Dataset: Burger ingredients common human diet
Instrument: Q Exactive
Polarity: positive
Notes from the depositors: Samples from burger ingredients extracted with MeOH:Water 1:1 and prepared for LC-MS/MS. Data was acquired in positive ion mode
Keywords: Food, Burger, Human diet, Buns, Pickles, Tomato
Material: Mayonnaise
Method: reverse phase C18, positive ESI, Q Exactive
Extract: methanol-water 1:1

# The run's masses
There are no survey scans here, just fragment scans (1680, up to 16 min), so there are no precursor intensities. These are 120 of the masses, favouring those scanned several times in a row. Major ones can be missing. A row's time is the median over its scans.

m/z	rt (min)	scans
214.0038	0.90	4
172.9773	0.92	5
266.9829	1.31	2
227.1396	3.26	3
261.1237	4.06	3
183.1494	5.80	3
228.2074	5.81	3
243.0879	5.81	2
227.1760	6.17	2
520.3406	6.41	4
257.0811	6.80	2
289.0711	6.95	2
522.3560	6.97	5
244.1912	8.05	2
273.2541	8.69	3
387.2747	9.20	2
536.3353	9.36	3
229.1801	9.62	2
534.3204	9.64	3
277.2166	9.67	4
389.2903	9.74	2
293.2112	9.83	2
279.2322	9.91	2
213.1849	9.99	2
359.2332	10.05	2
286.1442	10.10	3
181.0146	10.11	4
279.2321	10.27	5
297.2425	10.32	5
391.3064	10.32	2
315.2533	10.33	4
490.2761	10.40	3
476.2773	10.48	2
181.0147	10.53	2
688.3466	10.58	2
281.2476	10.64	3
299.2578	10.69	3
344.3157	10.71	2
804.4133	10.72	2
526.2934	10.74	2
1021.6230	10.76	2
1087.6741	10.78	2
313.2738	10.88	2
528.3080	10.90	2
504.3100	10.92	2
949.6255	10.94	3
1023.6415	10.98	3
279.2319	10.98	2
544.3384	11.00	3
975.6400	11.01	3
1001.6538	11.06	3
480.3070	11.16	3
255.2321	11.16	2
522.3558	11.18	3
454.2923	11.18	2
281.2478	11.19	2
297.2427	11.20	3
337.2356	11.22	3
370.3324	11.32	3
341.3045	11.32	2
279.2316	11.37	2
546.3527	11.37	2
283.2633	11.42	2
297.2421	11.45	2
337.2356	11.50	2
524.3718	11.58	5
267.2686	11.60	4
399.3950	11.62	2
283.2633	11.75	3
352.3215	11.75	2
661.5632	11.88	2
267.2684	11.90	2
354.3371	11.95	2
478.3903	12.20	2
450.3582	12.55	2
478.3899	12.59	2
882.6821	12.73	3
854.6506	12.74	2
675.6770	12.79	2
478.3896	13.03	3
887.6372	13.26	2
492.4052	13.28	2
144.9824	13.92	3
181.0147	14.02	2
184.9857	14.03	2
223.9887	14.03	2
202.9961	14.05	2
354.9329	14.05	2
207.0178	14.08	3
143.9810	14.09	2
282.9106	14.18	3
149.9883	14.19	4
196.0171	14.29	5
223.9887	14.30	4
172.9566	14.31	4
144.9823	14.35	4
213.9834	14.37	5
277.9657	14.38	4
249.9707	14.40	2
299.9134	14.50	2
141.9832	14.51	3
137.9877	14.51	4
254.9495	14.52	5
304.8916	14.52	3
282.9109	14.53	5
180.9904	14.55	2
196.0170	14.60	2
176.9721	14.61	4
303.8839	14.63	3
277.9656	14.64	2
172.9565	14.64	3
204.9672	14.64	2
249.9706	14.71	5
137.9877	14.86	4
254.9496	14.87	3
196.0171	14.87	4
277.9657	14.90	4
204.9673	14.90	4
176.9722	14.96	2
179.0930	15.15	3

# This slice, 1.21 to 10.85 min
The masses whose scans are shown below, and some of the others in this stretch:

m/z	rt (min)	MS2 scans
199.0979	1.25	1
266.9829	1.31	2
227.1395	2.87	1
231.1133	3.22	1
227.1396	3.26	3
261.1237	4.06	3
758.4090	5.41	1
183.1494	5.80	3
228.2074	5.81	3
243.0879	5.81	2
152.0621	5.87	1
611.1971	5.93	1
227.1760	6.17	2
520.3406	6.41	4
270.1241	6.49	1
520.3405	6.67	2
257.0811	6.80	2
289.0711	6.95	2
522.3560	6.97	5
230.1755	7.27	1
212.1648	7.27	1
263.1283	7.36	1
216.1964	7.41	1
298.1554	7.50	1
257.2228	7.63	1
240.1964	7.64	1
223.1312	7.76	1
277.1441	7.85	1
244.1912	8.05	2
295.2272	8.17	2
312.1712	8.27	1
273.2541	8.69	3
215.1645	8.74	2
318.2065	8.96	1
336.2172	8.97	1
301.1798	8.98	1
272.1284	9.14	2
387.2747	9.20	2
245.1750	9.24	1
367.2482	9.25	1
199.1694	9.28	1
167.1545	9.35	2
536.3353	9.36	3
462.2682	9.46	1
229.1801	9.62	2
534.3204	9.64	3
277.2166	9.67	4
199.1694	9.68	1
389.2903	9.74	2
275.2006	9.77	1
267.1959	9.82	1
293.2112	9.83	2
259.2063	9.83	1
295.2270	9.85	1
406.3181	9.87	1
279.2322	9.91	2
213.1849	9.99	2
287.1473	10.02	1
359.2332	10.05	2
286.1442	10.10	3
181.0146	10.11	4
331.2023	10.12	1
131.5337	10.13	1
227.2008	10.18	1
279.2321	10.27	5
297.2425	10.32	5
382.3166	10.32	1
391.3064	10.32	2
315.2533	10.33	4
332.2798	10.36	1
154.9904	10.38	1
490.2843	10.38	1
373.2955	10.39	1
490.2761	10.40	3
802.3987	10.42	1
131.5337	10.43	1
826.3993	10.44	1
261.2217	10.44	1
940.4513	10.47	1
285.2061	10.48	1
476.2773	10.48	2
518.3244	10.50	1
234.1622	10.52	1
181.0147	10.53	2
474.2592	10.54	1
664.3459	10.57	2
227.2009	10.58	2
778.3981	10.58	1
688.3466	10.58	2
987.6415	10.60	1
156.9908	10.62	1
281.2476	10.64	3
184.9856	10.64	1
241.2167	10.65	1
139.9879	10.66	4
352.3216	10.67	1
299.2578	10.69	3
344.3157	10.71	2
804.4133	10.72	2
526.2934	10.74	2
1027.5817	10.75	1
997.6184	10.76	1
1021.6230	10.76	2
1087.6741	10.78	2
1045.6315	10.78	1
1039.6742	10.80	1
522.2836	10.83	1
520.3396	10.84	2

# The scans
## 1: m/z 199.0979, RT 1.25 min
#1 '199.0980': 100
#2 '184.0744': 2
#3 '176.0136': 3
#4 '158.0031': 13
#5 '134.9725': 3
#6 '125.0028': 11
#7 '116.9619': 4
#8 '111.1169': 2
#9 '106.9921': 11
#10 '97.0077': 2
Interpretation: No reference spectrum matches. No confident formula. By mass alone: 111.1169 C8H15+.

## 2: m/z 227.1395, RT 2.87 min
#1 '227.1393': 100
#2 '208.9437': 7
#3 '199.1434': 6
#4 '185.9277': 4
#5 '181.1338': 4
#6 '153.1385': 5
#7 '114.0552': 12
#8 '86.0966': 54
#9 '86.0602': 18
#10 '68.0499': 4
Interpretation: Likely formula C11H18N2O3 ([M+H]+, ion C11H19N2O3+).
Ranked candidates for C11H18N2O3 [M+H]+:
- CCC(C)C1NC(=O)C2C(O)CCN2C1=O (0.35)
- CC(C)CC1NC(=O)C2C(O)CCN2C1=O (0.10)
- CCC(C)C1NC(=O)C2CC(O)CN2C1=O (0.08)
- cyclo(L-Leu-L-4-Hyp), CC(C)CC1NC(=O)C2CC(O)CN2C1=O (0.06)
- CCC(C)C1NC(=O)C2CCC(O)N2C1=O (0.03)
- other (0.38)
Peak formulas, by exact mass:
- 68.0499 C4H6N+
- 86.0602 C4H8NO+
- 86.0966 C5H12N+
- 114.0552 C5H8NO2+
- 153.1385 C9H17N2+ loss of C2H2O3
- 181.1338 C10H17N2O+ loss of CH2O2
- 199.1434 C10H19N2O2+ loss of CO
- 227.1393 C11H19N2O3+ (precursor)

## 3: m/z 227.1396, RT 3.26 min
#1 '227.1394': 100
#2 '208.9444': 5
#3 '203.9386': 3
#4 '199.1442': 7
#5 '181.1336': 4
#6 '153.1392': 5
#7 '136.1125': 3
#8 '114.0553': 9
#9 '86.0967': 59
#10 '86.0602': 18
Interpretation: Likely formula C11H18N2O3 ([M+H]+, ion C11H19N2O3+). Likely class: Carboxylic acids and derivatives.
Ranked candidates for C11H18N2O3 [M+H]+:
- CCC(C)C1NC(=O)C2C(O)CCN2C1=O (0.35)
- CC(C)CC1NC(=O)C2C(O)CCN2C1=O (0.10)
- CCC(C)C1NC(=O)C2CC(O)CN2C1=O (0.08)
- cyclo(L-Leu-L-4-Hyp), CC(C)CC1NC(=O)C2CC(O)CN2C1=O (0.06)
- CCC(C)C1NC(=O)C2CCC(O)N2C1=O (0.03)
- other (0.38)
Peak formulas, by exact mass:
- 86.0602 C4H8NO+
- 86.0967 C5H12N+
- 114.0553 C5H8NO2+
- 136.1125 C9H14N+ loss of C2H5NO3
- 153.1392 C9H17N2+ loss of C2H2O3
- 181.1336 C10H17N2O+ loss of CH2O2
- 199.1442 C10H19N2O2+ loss of CO
- 227.1394 C11H19N2O3+ (precursor)

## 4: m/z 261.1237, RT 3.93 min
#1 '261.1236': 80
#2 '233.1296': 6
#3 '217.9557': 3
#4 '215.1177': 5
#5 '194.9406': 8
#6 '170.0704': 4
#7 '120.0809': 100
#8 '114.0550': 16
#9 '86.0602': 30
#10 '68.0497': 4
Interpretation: Formula C14H16N2O3, ion [M+H]+. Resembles cyclo(Phe-4-Hyp) (c1cccc(CC2NC(=O)C3CC(O)CN3C2=O)c1) but not peak for peak; possibly an isomer. Could also be cyclo(-L-Phe-D-6-Hyp) (O=C1C(Cc2ccccc2)NC(=O)C2(O)CCCN12). Class: Organic acids and derivatives / Carboxylic acids and derivatives.
Peak formulas, by exact mass:
- 114.0550 C5H8NO2+
- 120.0809 C8H10N+
- 215.1177 C13H15N2O+ loss of CH2O2
- 233.1296 C13H17N2O2+ loss of CO
- 261.1236 C14H17N2O3+ (precursor)

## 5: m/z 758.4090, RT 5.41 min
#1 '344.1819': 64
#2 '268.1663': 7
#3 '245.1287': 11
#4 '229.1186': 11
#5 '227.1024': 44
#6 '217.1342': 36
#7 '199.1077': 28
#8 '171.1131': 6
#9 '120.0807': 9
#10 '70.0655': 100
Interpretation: Likely formula C37H55N7O10 ([M+H]+, ion C37H56N7O10+). Likely class: Carboxylic acids and derivatives.
Ranked candidates for C37H55N7O10 [M+H]+:
- CC(NC(=O)C(N)C(C)C)C(=O)N1CCCC1C(=O)NC(Cc1ccccc1)C(=O)N1CCCC1C(=O)NC(CCC(=O)O)C(=O)NC(C(=O)O)C(C)C (in silico) (0.19)
- other (0.81)
Peak formulas, by exact mass:
- 70.0655 C4H8N+
- 120.0807 C8H10N+
- 171.1131 C8H15N2O2+
- 199.1077 C9H15N2O3+
- 217.1342 C13H17N2O+
- 227.1024 C10H15N2O4+
- 229.1186 C10H17N2O4+
- 245.1287 C14H17N2O2+
- 268.1663 C13H22N3O3+
- 344.1819 C15H26N3O6+

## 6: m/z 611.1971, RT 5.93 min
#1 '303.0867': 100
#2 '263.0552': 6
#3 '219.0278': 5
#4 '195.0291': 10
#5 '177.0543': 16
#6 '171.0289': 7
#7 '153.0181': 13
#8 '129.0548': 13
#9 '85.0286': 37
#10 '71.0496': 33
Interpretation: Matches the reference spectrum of Neohesperidin. Formula C28H34O15, ion [M+H]+, structure COc1ccc(C2CC(=O)c3c(O)cc(OC4OC(CO)C(O)C(O)C4OC4OC(C)C(O)C(O)C4O)cc3O2)cc1O. The isomer Hesperidin (COc1ccc(C2CC(=O)c3c(O)cc(OC4OC(COC5OC(C)C(O)C(O)C5O)C(O)C(O)C4O)cc3O2)cc1O) fits about as well. (Flavonoids).
Peak formulas, by exact mass:
- 71.0496 C4H7O+
- 85.0286 C4H5O2+
- 129.0548 C6H9O3+
- 153.0181 C7H5O4+
- 171.0289 C7H7O5+
- 177.0543 C10H9O3+
- 195.0291 C9H7O5+
- 263.0552 C13H11O6+
- 303.0867 C16H15O6+

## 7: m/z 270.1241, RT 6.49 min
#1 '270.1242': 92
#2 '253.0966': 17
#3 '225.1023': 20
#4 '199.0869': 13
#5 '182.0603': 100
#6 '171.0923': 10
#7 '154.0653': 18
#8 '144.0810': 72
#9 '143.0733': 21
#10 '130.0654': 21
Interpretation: Ion formula C15H16N3O2+; adduct and structure open.
Peak formulas, by exact mass:
- 130.0654 C9H8N+
- 143.0733 C10H9N+•
- 144.0810 C10H10N+
- 154.0653 C11H8N+
- 171.0923 C11H11N2+ loss of C4H5NO2
- 182.0603 C12H8NO+ loss of C3H8N2O
- 199.0869 C12H11N2O+ loss of C3H5NO
- 225.1023 C14H13N2O+ loss of CH3NO
- 253.0966 C15H13N2O2+ loss of NH3
- 270.1242 C15H16N3O2+ (precursor)

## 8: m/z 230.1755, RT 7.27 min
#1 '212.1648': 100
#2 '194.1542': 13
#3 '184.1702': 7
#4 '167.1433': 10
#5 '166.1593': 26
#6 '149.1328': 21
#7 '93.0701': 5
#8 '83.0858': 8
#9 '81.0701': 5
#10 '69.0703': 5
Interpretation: Likely formula C12H23NO3 ([M+H]+, ion C12H24NO3+). Likely class: Fatty Acyls.
Ranked candidates for C12H23NO3 [M+H]+:
- 12-amino-12-oxododecanoic acid, NC(=O)CCCCCCCCCCC(=O)O (in silico) (0.21)
- other (0.79)
Peak formulas, by exact mass:
- 69.0703 C5H9+
- 81.0701 C6H9+
- 83.0858 C6H11+
- 93.0701 C7H9+
- 149.1328 C11H17+
- 166.1593 C11H20N+ loss of CH2O2 + H2O
- 167.1433 C11H19O+ loss of CH5NO2
- 184.1702 C11H22NO+ loss of CH2O2
- 194.1542 C12H20NO+ loss of 2 H2O
- 212.1648 C12H22NO2+ loss of H2O

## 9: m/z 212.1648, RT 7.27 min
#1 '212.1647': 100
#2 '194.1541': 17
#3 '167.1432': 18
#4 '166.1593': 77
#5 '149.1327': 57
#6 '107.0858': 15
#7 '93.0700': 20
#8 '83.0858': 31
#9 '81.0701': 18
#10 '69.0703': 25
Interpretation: Appears at about the same time as scan 8, and the two masses fit one molecule, C12H23NO3, as [M+H]+ there and [M+H-H2O]+ here. The ion is then C12H22NO2+.
Peak formulas, by exact mass:
- 69.0703 C5H9+
- 81.0701 C6H9+
- 83.0858 C6H11+
- 93.0700 C7H9+
- 107.0858 C8H11+
- 149.1327 C11H17+ loss of CH5NO2
- 166.1593 C11H20N+ loss of CH2O2
- 167.1432 C11H19O+ loss of CH3NO
- 212.1647 C12H22NO2+ (precursor)

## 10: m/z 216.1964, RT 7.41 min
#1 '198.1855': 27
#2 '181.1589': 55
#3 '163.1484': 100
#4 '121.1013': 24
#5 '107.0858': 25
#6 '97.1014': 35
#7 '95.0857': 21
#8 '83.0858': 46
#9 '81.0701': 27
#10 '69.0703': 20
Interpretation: Ion formula C12H26NO2+; adduct and structure open.
Peak formulas, by exact mass:
- 69.0703 C5H9+
- 81.0701 C6H9+
- 83.0858 C6H11+
- 95.0857 C7H11+
- 97.1014 C7H13+
- 107.0858 C8H11+
- 121.1013 C9H13+
- 163.1484 C12H19+ loss of 2 H2O + NH3
- 181.1589 C12H21O+ loss of H2O + NH3
- 198.1855 C12H24NO+ loss of H2O

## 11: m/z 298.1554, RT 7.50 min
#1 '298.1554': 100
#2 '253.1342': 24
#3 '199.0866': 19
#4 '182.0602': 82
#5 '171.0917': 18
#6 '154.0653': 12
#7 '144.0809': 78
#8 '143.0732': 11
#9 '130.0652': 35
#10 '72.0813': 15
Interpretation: Likely formula C17H19N3O2 ([M+H]+, ion C17H20N3O2+).
Ranked candidates for C17H19N3O2 [M+H]+:
- CC(C)C1NC(=O)C2Cc3c([nH]c4ccccc34)CN2C1=O (0.38)
- CCCN1CC(=O)N2Cc3[nH]c4ccccc4c3CC2C1=O (0.18)
- other (0.44)
Peak formulas, by exact mass:
- 72.0813 C4H10N+
- 130.0652 C9H8N+
- 143.0732 C10H9N+•
- 144.0809 C10H10N+
- 154.0653 C11H8N+
- 171.0917 C11H11N2+
- 182.0602 C12H8NO+
- 199.0866 C12H11N2O+ loss of C5H9NO
- 253.1342 C16H17N2O+ loss of CH3NO
- 298.1554 C17H20N3O2+ (precursor)

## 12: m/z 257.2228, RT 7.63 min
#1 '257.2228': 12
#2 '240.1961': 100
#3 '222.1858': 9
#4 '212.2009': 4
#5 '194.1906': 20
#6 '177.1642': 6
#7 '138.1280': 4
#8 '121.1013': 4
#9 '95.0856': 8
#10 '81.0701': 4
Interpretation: Likely formula C14H28N2O2 ([M+H]+, ion C14H29N2O2+). Likely class: Fatty Acyls.
Ranked candidates:
- tetradecanediamide, NC(=O)CCCCCCCCCCCCC(N)=O as [M+H]+ (0.44)
- 13-cyanotridecanoic acid, N#CCCCCCCCCCCCCC(=O)O as [M+NH4]+ (0.07)
- other (0.49)
Peak formulas, by exact mass:
- 95.0856 C7H11+
- 177.1642 C13H21+
- 194.1906 C13H24N+ loss of CH5NO2
- 222.1858 C14H24NO+ loss of H2O + NH3
- 240.1961 C14H26NO2+ loss of NH3
- 257.2228 C14H29N2O2+ (precursor)

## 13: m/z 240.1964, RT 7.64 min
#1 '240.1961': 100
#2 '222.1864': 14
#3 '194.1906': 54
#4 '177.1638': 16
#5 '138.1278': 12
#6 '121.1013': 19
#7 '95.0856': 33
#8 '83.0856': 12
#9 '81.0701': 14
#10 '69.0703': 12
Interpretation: Elutes with scan 12, and together they fit one molecule, C14H28N2O2, as [M+H]+ there and [M+H-NH3]+ here. So this ion is probably C14H26NO2+.
Peak formulas, by exact mass:
- 69.0703 C5H9+
- 81.0701 C6H9+
- 83.0856 C6H11+
- 95.0856 C7H11+
- 121.1013 C9H13+
- 138.1278 C9H16N+
- 177.1638 C13H21+ loss of CH5NO2
- 194.1906 C13H24N+ loss of CH2O2
- 222.1864 C14H24NO+ loss of H2O
- 240.1961 C14H26NO2+ (precursor)

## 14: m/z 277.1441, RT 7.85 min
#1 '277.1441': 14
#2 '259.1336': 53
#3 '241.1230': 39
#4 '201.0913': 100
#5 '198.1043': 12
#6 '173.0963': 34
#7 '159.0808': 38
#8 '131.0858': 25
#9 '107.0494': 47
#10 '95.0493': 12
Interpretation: Ion formula C16H21O4+; adduct and structure open.
Peak formulas, by exact mass:
- 95.0493 C6H7O+
- 107.0494 C7H7O+
- 131.0858 C10H11+
- 159.0808 C11H11O+
- 173.0963 C12H13O+
- 198.1043 C14H14O+•
- 201.0913 C13H13O2+ loss of C3H8O2
- 241.1230 C16H17O2+ loss of 2 H2O
- 259.1336 C16H19O3+ loss of H2O
- 277.1441 C16H21O4+ (precursor)

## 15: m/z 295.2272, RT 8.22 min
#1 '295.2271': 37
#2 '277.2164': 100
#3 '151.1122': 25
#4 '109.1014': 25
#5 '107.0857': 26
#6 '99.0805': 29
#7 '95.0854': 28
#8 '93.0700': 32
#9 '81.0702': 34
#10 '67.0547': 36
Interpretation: Likely formula C18H30O3 ([M+H]+, ion C18H31O3+). Likely class: Fatty Acyls.
Peak formulas, by exact mass:
- 67.0547 C5H7+
- 81.0702 C6H9+
- 93.0700 C7H9+
- 95.0854 C7H11+
- 99.0805 C6H11O+
- 107.0857 C8H11+
- 109.1014 C8H13+
- 151.1122 C10H15O+
- 277.2164 C18H29O2+ loss of H2O
- 295.2271 C18H31O3+ (precursor)

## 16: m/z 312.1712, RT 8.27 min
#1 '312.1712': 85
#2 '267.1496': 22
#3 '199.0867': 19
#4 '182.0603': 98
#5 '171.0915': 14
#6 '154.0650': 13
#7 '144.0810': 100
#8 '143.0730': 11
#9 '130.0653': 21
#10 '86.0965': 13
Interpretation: Ion formula C18H22N3O2+; adduct and structure open.
Peak formulas, by exact mass:
- 86.0965 C5H12N+
- 130.0653 C9H8N+
- 143.0730 C10H9N+•
- 144.0810 C10H10N+
- 154.0650 C11H8N+
- 171.0915 C11H11N2+
- 182.0603 C12H8NO+
- 199.0867 C12H11N2O+
- 267.1496 C17H19N2O+ loss of CH3NO
- 312.1712 C18H22N3O2+ (precursor)

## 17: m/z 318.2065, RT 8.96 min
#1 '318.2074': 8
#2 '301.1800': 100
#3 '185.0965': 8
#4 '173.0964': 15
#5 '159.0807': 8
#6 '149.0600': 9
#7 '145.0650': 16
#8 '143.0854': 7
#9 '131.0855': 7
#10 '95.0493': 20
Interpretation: Ion formula C19H28NO3+; adduct and structure open.
Peak formulas, by exact mass:
- 95.0493 C6H7O+
- 131.0855 C10H11+
- 143.0854 C11H11+
- 145.0650 C10H9O+
- 149.0600 C9H9O2+
- 159.0807 C11H11O+
- 173.0964 C12H13O+
- 185.0965 C13H13O+
- 301.1800 C19H25O3+ loss of NH3
- 318.2074 C19H28NO3+ (precursor)

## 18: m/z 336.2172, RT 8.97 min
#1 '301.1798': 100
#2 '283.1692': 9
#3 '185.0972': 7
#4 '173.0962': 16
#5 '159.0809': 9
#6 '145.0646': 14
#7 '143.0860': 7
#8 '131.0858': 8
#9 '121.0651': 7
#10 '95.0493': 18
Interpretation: Likely formula C19H26O4 ([M+NH4]+, ion C19H30NO4+).
Peak formulas, by exact mass:
- 95.0493 C6H7O+
- 121.0651 C8H9O+
- 131.0858 C10H11+
- 143.0860 C11H11+
- 145.0646 C10H9O+
- 159.0809 C11H11O+
- 173.0962 C12H13O+
- 283.1692 C19H23O2+ loss of 2 H2O + NH3
- 301.1798 C19H25O3+ loss of H2O + NH3

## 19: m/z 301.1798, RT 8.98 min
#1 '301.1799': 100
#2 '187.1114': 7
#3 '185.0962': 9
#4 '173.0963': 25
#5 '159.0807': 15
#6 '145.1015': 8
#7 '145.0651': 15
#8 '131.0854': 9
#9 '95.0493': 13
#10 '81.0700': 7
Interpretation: Comes out with scan 18, and together they fit one molecule, C19H26O4, as [M+NH4]+ there and [M+H-H2O]+ here. The ion is then C19H25O3+.
Peak formulas, by exact mass:
- 81.0700 C6H9+
- 95.0493 C6H7O+
- 131.0854 C10H11+
- 145.0651 C10H9O+
- 145.1015 C11H13+
- 159.0807 C11H11O+
- 173.0963 C12H13O+
- 185.0962 C13H13O+
- 187.1114 C13H15O+
- 301.1799 C19H25O3+ (precursor)

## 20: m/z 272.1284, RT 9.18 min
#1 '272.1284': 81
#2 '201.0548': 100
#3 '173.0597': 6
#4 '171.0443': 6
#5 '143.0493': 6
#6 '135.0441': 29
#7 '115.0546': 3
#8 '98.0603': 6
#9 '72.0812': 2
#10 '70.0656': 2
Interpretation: Level 3: C16H17NO3 | [M+H]+ | Piperyline or isomer | O=C(C=CC=Cc1ccc2c(c1)OCO2)N1CCCC1. Class: Organoheterocyclic compounds / Benzodioxoles.
Peak formulas, by exact mass:
- 98.0603 C5H8NO+
- 115.0546 C9H7+
- 135.0441 C8H7O2+
- 143.0493 C10H7O+
- 171.0443 C11H7O2+
- 173.0597 C11H9O2+ loss of C5H9NO
- 201.0548 C12H9O3+ loss of C4H9N
- 272.1284 C16H18NO3+ (precursor)

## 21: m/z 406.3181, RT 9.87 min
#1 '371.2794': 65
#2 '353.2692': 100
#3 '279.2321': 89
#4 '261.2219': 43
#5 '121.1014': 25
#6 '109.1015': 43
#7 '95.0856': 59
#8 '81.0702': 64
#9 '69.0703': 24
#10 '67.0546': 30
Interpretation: Likely formula C21H40O6 ([M+NH4]+, ion C21H44NO6+). A better scan would help confirm this.
Peak formulas, by exact mass:
- 67.0546 C5H7+
- 69.0703 C5H9+
- 81.0702 C6H9+
- 95.0856 C7H11+
- 109.1015 C8H13+
- 121.1014 C9H13+
- 261.2219 C18H29O+
- 279.2321 C18H31O2+
- 353.2692 C21H37O4+ loss of 2 H2O + NH3
- 371.2794 C21H39O5+ loss of H2O + NH3

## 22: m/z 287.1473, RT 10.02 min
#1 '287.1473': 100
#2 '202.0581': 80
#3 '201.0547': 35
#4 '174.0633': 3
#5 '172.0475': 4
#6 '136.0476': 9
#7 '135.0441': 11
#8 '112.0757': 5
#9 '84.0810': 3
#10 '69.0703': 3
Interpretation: Ion formula probably C17H20NO3+. What was isolated is the M+1 isotope of that ion.

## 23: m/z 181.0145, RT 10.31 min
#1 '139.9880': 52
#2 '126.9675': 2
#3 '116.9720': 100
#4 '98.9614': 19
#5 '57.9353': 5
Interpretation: Likely inorganic or metal-containing ion.

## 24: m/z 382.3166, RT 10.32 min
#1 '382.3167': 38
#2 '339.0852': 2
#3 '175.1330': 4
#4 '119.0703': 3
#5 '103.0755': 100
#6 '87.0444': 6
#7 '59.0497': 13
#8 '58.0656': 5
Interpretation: Ion formula probably C19H44NO6+.
Ranked candidates for C19H40O6 [M+NH4]+:
- CCCCCCCCOCCOCCOCCOCCOCCOC (0.40)
- other (0.60)
Peak formulas, by exact mass:
- 59.0497 C3H7O+
- 87.0444 C4H7O2+
- 103.0755 C5H11O2+
- 382.3167 C19H44NO6+ (precursor)

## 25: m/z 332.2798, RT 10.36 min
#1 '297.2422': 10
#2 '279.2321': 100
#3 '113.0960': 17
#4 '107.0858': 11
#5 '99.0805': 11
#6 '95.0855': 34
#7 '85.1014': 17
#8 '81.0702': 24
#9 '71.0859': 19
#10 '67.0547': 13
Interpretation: Likely formula C18H34O4 ([M+NH4]+, ion C18H38NO4+).
Peak formulas, by exact mass:
- 67.0547 C5H7+
- 71.0859 C5H11+
- 81.0702 C6H9+
- 85.1014 C6H13+
- 95.0855 C7H11+
- 99.0805 C6H11O+
- 107.0858 C8H11+
- 113.0960 C7H13O+
- 279.2321 C18H31O2+ loss of 2 H2O + NH3
- 297.2422 C18H33O3+ loss of H2O + NH3

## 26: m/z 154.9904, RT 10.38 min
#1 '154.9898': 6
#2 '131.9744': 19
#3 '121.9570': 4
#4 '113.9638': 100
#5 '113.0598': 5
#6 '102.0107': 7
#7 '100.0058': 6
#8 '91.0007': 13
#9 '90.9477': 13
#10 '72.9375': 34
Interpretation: Reads as iron adduct ion (FeC4H7N2O+).

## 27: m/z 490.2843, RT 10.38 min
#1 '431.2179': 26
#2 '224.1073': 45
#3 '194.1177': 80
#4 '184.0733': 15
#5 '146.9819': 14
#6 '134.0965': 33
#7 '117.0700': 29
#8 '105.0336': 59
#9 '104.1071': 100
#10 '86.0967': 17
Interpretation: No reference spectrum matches. Candidate ion formulas, none certain: C24H44NO7S+, score 0.36. By mass alone: 134.0965 C9H12N+, 117.0700 C9H9+, 104.1071 C5H14NO+, 86.0967 C5H12N+. Possible markers: 104.1071 (choline).

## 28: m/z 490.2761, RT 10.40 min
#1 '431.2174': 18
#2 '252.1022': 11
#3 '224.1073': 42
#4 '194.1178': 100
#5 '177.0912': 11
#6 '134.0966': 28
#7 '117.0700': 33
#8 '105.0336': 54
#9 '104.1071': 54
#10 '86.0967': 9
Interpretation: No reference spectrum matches. Candidate ion formulas, none certain: C22H40N3O9+, score 0.34; C25H41NNaO7+, score 0.08. By mass alone: 134.0966 C9H12N+, 117.0700 C9H9+, 104.1071 C5H14NO+, 86.0967 C5H12N+. Possible markers: 104.1071 (choline).

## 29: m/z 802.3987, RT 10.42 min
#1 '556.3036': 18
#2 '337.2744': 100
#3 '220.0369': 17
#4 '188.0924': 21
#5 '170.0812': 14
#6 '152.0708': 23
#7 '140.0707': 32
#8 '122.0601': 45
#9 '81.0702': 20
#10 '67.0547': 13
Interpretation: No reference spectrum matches. No confident formula. By mass alone: 170.0812 C8H12NO3+, 152.0708 C8H10NO2+, 140.0707 C7H10NO2+, 122.0601 C7H8NO+, 81.0702 C6H9+, 67.0547 C5H7+.

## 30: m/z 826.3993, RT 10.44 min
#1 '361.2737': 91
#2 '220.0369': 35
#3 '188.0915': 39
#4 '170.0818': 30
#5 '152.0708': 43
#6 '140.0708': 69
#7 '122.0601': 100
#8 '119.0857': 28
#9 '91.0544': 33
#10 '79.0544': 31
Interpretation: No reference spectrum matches. No confident formula. By mass alone: 170.0818 C8H12NO3+, 152.0708 C8H10NO2+, 140.0708 C7H10NO2+, 122.0601 C7H8NO+, 119.0857 C9H11+, 91.0544 C7H7+, 79.0544 C6H7+. Possible markers: 91.0544 (benzyl or tropylium).

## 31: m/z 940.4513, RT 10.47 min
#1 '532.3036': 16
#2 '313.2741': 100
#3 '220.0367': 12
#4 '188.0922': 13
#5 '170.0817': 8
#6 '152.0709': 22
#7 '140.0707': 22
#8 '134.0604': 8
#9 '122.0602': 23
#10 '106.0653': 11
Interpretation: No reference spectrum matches. No confident formula. By mass alone: 170.0817 C8H12NO3+, 152.0709 C8H10NO2+, 140.0707 C7H10NO2+, 122.0602 C7H8NO+, 106.0653 C7H8N+.

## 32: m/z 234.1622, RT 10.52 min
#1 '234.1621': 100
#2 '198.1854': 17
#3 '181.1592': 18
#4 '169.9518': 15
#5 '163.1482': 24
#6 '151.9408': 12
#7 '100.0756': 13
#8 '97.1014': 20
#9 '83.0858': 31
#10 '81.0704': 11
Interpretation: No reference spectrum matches. No confident formula. Losses from the precursor: HCl to 198.1854. By mass alone: 163.1482 C12H19+, 100.0756 C5H10NO+, 97.1014 C7H13+, 83.0858 C6H11+, 81.0704 C6H9+.

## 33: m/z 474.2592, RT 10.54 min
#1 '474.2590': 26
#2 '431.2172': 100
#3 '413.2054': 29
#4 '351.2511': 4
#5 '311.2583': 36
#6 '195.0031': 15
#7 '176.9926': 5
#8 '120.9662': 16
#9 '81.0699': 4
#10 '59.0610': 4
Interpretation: Tentatively the lipid LPE 16:1 (C21H42NO7P, [M+Na]+).
Peak formulas, by exact mass:
- 176.9926 C3H7NaO5P+
- 195.0031 C3H9NaO6P+
- 311.2583 C19H35O3+
- 351.2511 C19H36NaO4+
- 413.2054 C19H35NaO6P+ loss of C2H7NO
- 431.2172 C19H37NaO7P+ loss of C2H5N
- 474.2590 C21H42NNaO7P+ (precursor)

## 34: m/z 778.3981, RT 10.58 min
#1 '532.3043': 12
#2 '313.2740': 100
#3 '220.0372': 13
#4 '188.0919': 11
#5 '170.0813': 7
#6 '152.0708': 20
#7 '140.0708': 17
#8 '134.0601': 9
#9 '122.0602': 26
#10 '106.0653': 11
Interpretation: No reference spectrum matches. No confident formula. By mass alone: 170.0813 C8H12NO3+, 152.0708 C8H10NO2+, 140.0708 C7H10NO2+, 122.0602 C7H8NO+, 106.0653 C7H8N+.

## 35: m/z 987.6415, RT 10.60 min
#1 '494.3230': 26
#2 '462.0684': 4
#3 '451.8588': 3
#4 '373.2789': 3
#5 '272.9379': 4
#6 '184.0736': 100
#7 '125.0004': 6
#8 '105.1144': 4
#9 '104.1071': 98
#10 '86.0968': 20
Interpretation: Ion formula probably C48H97N2O14P2+. Likely class: Glycerophospholipids.
Peak formulas, by exact mass:
- 86.0968 C5H12N+
- 104.1071 C5H14NO+
- 125.0004 C2H6O4P+
- 184.0736 C5H15NO4P+

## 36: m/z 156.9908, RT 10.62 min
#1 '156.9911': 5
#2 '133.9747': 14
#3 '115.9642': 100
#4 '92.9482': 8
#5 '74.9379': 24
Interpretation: Likely inorganic or metal-containing ion.

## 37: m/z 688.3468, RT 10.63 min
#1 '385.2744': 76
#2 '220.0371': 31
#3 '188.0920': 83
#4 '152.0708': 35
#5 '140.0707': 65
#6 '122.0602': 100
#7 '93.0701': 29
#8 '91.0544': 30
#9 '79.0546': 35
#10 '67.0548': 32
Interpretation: [M+H]+ of C33H54NO12P; a weak lead is CCC=CCC=CCC=CCC=CCC=CCC=CCCC(=O)OC(CO)COP(=O)(O)OCCNCC1(O)OCC(O)C(O)C1O or something close to it.
Peak formulas, by exact mass:
- 67.0548 C5H7+
- 79.0546 C6H7+
- 91.0544 C7H7+
- 93.0701 C7H9+
- 122.0602 C7H8NO+
- 140.0707 C7H10NO2+
- 152.0708 C8H10NO2+
- 188.0920 C8H14NO4+
- 220.0371 C7H11NO5P+
- 385.2744 C25H37O3+

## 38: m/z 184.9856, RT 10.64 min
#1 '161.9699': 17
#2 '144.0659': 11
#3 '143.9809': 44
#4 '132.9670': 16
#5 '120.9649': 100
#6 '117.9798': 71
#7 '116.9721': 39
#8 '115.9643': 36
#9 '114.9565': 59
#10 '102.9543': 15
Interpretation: Likely inorganic or metal-containing ion.

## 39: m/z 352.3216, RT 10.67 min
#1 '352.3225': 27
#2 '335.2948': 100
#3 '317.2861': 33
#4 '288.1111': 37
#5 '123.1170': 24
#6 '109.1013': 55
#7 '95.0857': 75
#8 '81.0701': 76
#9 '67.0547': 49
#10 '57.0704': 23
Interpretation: Likely formula C22H38O2 ([M+NH4]+, ion C22H42NO2+).
Peak formulas, by exact mass:
- 57.0704 C4H9+
- 67.0547 C5H7+
- 81.0701 C6H9+
- 95.0857 C7H11+
- 109.1013 C8H13+
- 123.1170 C9H15+
- 335.2948 C22H39O2+ loss of NH3
- 352.3225 C22H42NO2+ (precursor)

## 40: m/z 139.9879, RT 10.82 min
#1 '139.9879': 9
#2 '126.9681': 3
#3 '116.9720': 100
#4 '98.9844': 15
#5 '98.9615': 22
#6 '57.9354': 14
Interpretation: Likely inorganic or metal-containing ion.

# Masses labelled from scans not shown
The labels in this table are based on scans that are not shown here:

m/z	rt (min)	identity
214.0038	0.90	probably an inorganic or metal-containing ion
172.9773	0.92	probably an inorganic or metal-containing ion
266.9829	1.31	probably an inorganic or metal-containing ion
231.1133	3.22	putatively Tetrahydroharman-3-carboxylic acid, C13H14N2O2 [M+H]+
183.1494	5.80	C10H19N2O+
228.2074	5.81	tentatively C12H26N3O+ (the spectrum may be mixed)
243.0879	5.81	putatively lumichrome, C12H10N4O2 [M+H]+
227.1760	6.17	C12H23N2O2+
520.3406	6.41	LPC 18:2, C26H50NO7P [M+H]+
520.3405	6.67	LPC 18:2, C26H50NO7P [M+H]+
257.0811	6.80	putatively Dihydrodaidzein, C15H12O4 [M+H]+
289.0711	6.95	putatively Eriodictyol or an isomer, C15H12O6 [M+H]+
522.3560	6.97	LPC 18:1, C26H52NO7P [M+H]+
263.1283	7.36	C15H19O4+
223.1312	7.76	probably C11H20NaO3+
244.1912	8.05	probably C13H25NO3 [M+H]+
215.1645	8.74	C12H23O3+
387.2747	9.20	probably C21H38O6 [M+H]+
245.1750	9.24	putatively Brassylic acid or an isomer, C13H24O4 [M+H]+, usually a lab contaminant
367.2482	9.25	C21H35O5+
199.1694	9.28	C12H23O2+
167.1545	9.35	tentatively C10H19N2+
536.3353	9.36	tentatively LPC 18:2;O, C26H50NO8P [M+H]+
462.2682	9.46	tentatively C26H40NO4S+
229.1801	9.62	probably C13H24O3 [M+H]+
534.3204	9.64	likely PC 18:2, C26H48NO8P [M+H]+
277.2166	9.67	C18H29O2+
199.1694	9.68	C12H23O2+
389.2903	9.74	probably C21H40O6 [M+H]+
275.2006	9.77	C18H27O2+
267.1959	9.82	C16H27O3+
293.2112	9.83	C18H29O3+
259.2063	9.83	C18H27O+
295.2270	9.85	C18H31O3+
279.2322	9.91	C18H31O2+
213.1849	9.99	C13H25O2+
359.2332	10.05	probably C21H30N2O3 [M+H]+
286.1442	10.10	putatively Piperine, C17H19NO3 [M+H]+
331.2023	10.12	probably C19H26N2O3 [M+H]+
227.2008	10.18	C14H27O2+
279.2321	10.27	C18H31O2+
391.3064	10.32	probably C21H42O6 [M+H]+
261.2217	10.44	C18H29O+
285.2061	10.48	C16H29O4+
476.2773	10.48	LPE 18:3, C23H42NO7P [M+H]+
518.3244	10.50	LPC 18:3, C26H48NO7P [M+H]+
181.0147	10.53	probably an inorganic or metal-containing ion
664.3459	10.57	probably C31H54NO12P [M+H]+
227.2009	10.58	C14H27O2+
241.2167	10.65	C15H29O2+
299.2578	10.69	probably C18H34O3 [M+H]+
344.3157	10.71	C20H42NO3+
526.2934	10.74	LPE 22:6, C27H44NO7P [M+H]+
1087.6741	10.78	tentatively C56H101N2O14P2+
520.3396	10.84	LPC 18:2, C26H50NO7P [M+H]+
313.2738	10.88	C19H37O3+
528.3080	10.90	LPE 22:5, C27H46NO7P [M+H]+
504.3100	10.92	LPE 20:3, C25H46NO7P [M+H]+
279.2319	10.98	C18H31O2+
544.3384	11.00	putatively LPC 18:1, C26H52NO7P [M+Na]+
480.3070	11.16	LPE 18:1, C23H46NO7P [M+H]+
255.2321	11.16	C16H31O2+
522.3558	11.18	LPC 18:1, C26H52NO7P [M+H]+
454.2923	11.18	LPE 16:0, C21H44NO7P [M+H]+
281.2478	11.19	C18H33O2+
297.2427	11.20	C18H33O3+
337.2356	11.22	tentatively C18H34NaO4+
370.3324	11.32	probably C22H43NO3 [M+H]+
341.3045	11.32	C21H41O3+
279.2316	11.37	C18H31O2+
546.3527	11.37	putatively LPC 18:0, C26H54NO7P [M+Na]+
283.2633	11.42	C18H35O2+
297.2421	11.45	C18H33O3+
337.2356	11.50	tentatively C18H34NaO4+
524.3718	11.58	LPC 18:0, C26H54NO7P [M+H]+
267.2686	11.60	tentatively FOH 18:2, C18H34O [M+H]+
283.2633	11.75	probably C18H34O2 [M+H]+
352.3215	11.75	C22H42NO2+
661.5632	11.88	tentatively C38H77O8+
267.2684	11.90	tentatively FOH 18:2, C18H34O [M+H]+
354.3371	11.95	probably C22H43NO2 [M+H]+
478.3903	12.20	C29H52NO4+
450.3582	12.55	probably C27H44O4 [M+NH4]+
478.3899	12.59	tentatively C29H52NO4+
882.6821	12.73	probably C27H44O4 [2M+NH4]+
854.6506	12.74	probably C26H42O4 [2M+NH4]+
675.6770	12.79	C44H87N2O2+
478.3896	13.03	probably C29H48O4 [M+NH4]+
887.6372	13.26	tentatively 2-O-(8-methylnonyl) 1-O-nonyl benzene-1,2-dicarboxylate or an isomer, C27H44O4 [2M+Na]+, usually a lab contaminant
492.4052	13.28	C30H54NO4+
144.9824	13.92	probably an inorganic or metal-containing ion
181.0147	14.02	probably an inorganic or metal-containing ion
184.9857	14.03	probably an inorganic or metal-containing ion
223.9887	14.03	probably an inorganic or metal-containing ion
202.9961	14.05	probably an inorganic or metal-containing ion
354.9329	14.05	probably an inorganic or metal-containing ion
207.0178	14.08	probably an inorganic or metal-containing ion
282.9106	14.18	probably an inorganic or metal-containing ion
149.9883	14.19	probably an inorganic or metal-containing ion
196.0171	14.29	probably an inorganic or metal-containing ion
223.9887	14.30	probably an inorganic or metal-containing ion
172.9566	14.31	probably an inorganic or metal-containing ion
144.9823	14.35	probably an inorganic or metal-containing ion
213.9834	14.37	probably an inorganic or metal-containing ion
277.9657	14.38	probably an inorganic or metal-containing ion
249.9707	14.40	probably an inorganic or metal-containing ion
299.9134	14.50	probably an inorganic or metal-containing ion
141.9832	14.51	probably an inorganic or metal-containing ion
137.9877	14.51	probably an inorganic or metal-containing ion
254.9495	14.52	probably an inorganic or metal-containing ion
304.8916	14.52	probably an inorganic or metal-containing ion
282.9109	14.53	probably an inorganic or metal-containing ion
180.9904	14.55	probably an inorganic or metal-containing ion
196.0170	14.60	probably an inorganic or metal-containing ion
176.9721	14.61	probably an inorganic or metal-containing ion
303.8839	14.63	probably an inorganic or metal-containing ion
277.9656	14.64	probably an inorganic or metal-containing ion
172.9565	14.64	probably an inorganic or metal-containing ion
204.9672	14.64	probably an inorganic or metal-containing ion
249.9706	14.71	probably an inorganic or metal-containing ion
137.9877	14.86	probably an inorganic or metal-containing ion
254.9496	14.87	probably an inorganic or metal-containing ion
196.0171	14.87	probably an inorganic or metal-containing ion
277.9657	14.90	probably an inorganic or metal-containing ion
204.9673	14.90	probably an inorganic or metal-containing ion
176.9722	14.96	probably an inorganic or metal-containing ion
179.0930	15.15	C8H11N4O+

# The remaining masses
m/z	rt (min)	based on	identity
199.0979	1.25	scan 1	unknown
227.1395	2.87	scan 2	probably C11H18N2O3 [M+H]+
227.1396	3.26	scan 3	probably C11H18N2O3 [M+H]+
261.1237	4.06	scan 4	tentatively cyclo(Phe-4-Hyp) or an isomer, C14H16N2O3 [M+H]+
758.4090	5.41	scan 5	probably C37H55N7O10 [M+H]+
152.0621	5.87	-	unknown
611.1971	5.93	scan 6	putatively Neohesperidin or an isomer, C28H34O15 [M+H]+
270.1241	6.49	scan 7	C15H16N3O2+
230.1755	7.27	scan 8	probably C12H23NO3 [M+H]+
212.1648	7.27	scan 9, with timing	probably [M+H-H2O]+ of the molecule that gives 230.1755 (C12H23NO3)
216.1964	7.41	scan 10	C12H26NO2+
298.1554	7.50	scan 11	probably C17H19N3O2 [M+H]+
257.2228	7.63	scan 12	probably C14H28N2O2 [M+H]+
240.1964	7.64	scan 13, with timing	probably [M+H-NH3]+ of the molecule that gives 257.2228 (C14H28N2O2)
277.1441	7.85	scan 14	C16H21O4+
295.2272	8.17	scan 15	probably C18H30O3 [M+H]+
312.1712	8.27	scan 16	C18H22N3O2+
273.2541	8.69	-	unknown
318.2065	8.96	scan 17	C19H28NO3+
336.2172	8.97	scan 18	probably C19H26O4 [M+NH4]+
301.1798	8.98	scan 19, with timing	probably [M+H-H2O]+ of the molecule that gives 336.2172 (C19H26O4)
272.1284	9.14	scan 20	tentatively Piperyline or an isomer, C16H17NO3 [M+H]+
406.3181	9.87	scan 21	probably C21H40O6 [M+NH4]+
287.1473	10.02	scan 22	perhaps an isotope peak of C17H20NO3+
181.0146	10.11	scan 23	probably an inorganic or metal-containing ion
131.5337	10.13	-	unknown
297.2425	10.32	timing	probably [M+H-H2O]+ of the molecule that gives 332.2798 (C18H34O4)
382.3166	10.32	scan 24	tentatively C19H44NO6+
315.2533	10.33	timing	probably [M+H]+ of the molecule that gives 332.2798 (C18H34O4)
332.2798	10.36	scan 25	probably C18H34O4 [M+NH4]+
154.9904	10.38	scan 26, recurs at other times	probably an iron adduct ion (perhaps background, or a peak's tail)
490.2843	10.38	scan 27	unknown
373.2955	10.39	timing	probably [M+H-H2O]+ of the molecule that gives 391.3064 (C21H42O6)
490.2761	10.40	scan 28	unknown
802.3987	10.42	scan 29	unknown
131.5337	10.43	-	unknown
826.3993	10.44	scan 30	unknown
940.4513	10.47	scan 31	unknown
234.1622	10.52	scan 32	unknown
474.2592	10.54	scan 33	tentatively LPE 16:1, C21H42NO7P [M+Na]+
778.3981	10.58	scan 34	unknown
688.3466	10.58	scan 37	tentatively CCC=CCC=CCC=CCC=CCC=CCC=CCCC(=O)OC(CO)COP(=O)(O)OCCNCC1(O)OCC(O)C(O)C1O or an isomer, C33H54NO12P [M+H]+
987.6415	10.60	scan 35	tentatively C48H97N2O14P2+
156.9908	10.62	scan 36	probably an inorganic or metal-containing ion
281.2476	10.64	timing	probably [M+H-H2O]+ of the molecule that gives 299.2578 (C18H34O3)
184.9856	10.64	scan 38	probably an inorganic or metal-containing ion
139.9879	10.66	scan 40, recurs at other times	probably an inorganic or metal-containing ion (perhaps background, or a peak's tail)
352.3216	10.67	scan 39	probably C22H38O2 [M+NH4]+
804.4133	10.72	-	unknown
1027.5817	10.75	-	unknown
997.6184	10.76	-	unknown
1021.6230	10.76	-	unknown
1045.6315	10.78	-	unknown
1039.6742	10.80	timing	probably [2M+H]+ of the molecule that gives 520.3396 (LPC 18:2)
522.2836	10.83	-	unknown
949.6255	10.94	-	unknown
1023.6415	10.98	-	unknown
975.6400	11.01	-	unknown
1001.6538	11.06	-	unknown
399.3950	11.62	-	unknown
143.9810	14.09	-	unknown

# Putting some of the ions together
- At 7.27 min, 2 masses probably come from one molecule, C12H23NO3: 230.1755 [M+H]+ and 212.1648 [M+H-H2O]+.
- At 7.63 min, 2 masses probably come from one molecule, C14H28N2O2: 257.2228 [M+H]+ and 240.1964 [M+H-NH3]+.
- At 8.97 min, 2 masses probably come from one molecule, C19H26O4: 336.2172 [M+NH4]+ and 301.1798 [M+H-H2O]+.
- At 10.32 min, 2 masses probably come from one molecule, C21H42O6: 391.3064 [M+H]+ and 373.2955 [M+H-H2O]+.
- At 10.36 min, 3 masses probably come from one molecule, C18H34O4: 332.2798 [M+NH4]+, 315.2533 [M+H]+ and 297.2425 [M+H-H2O]+.
- At 10.69 min, 2 masses probably come from one molecule, C18H34O3: 299.2578 [M+H]+ and 281.2476 [M+H-H2O]+.
- At 10.84 min, 2 masses probably come from one molecule, LPC 18:2 (C26H50NO7P): 520.3396 [M+H]+ and 1039.6742 [2M+H]+.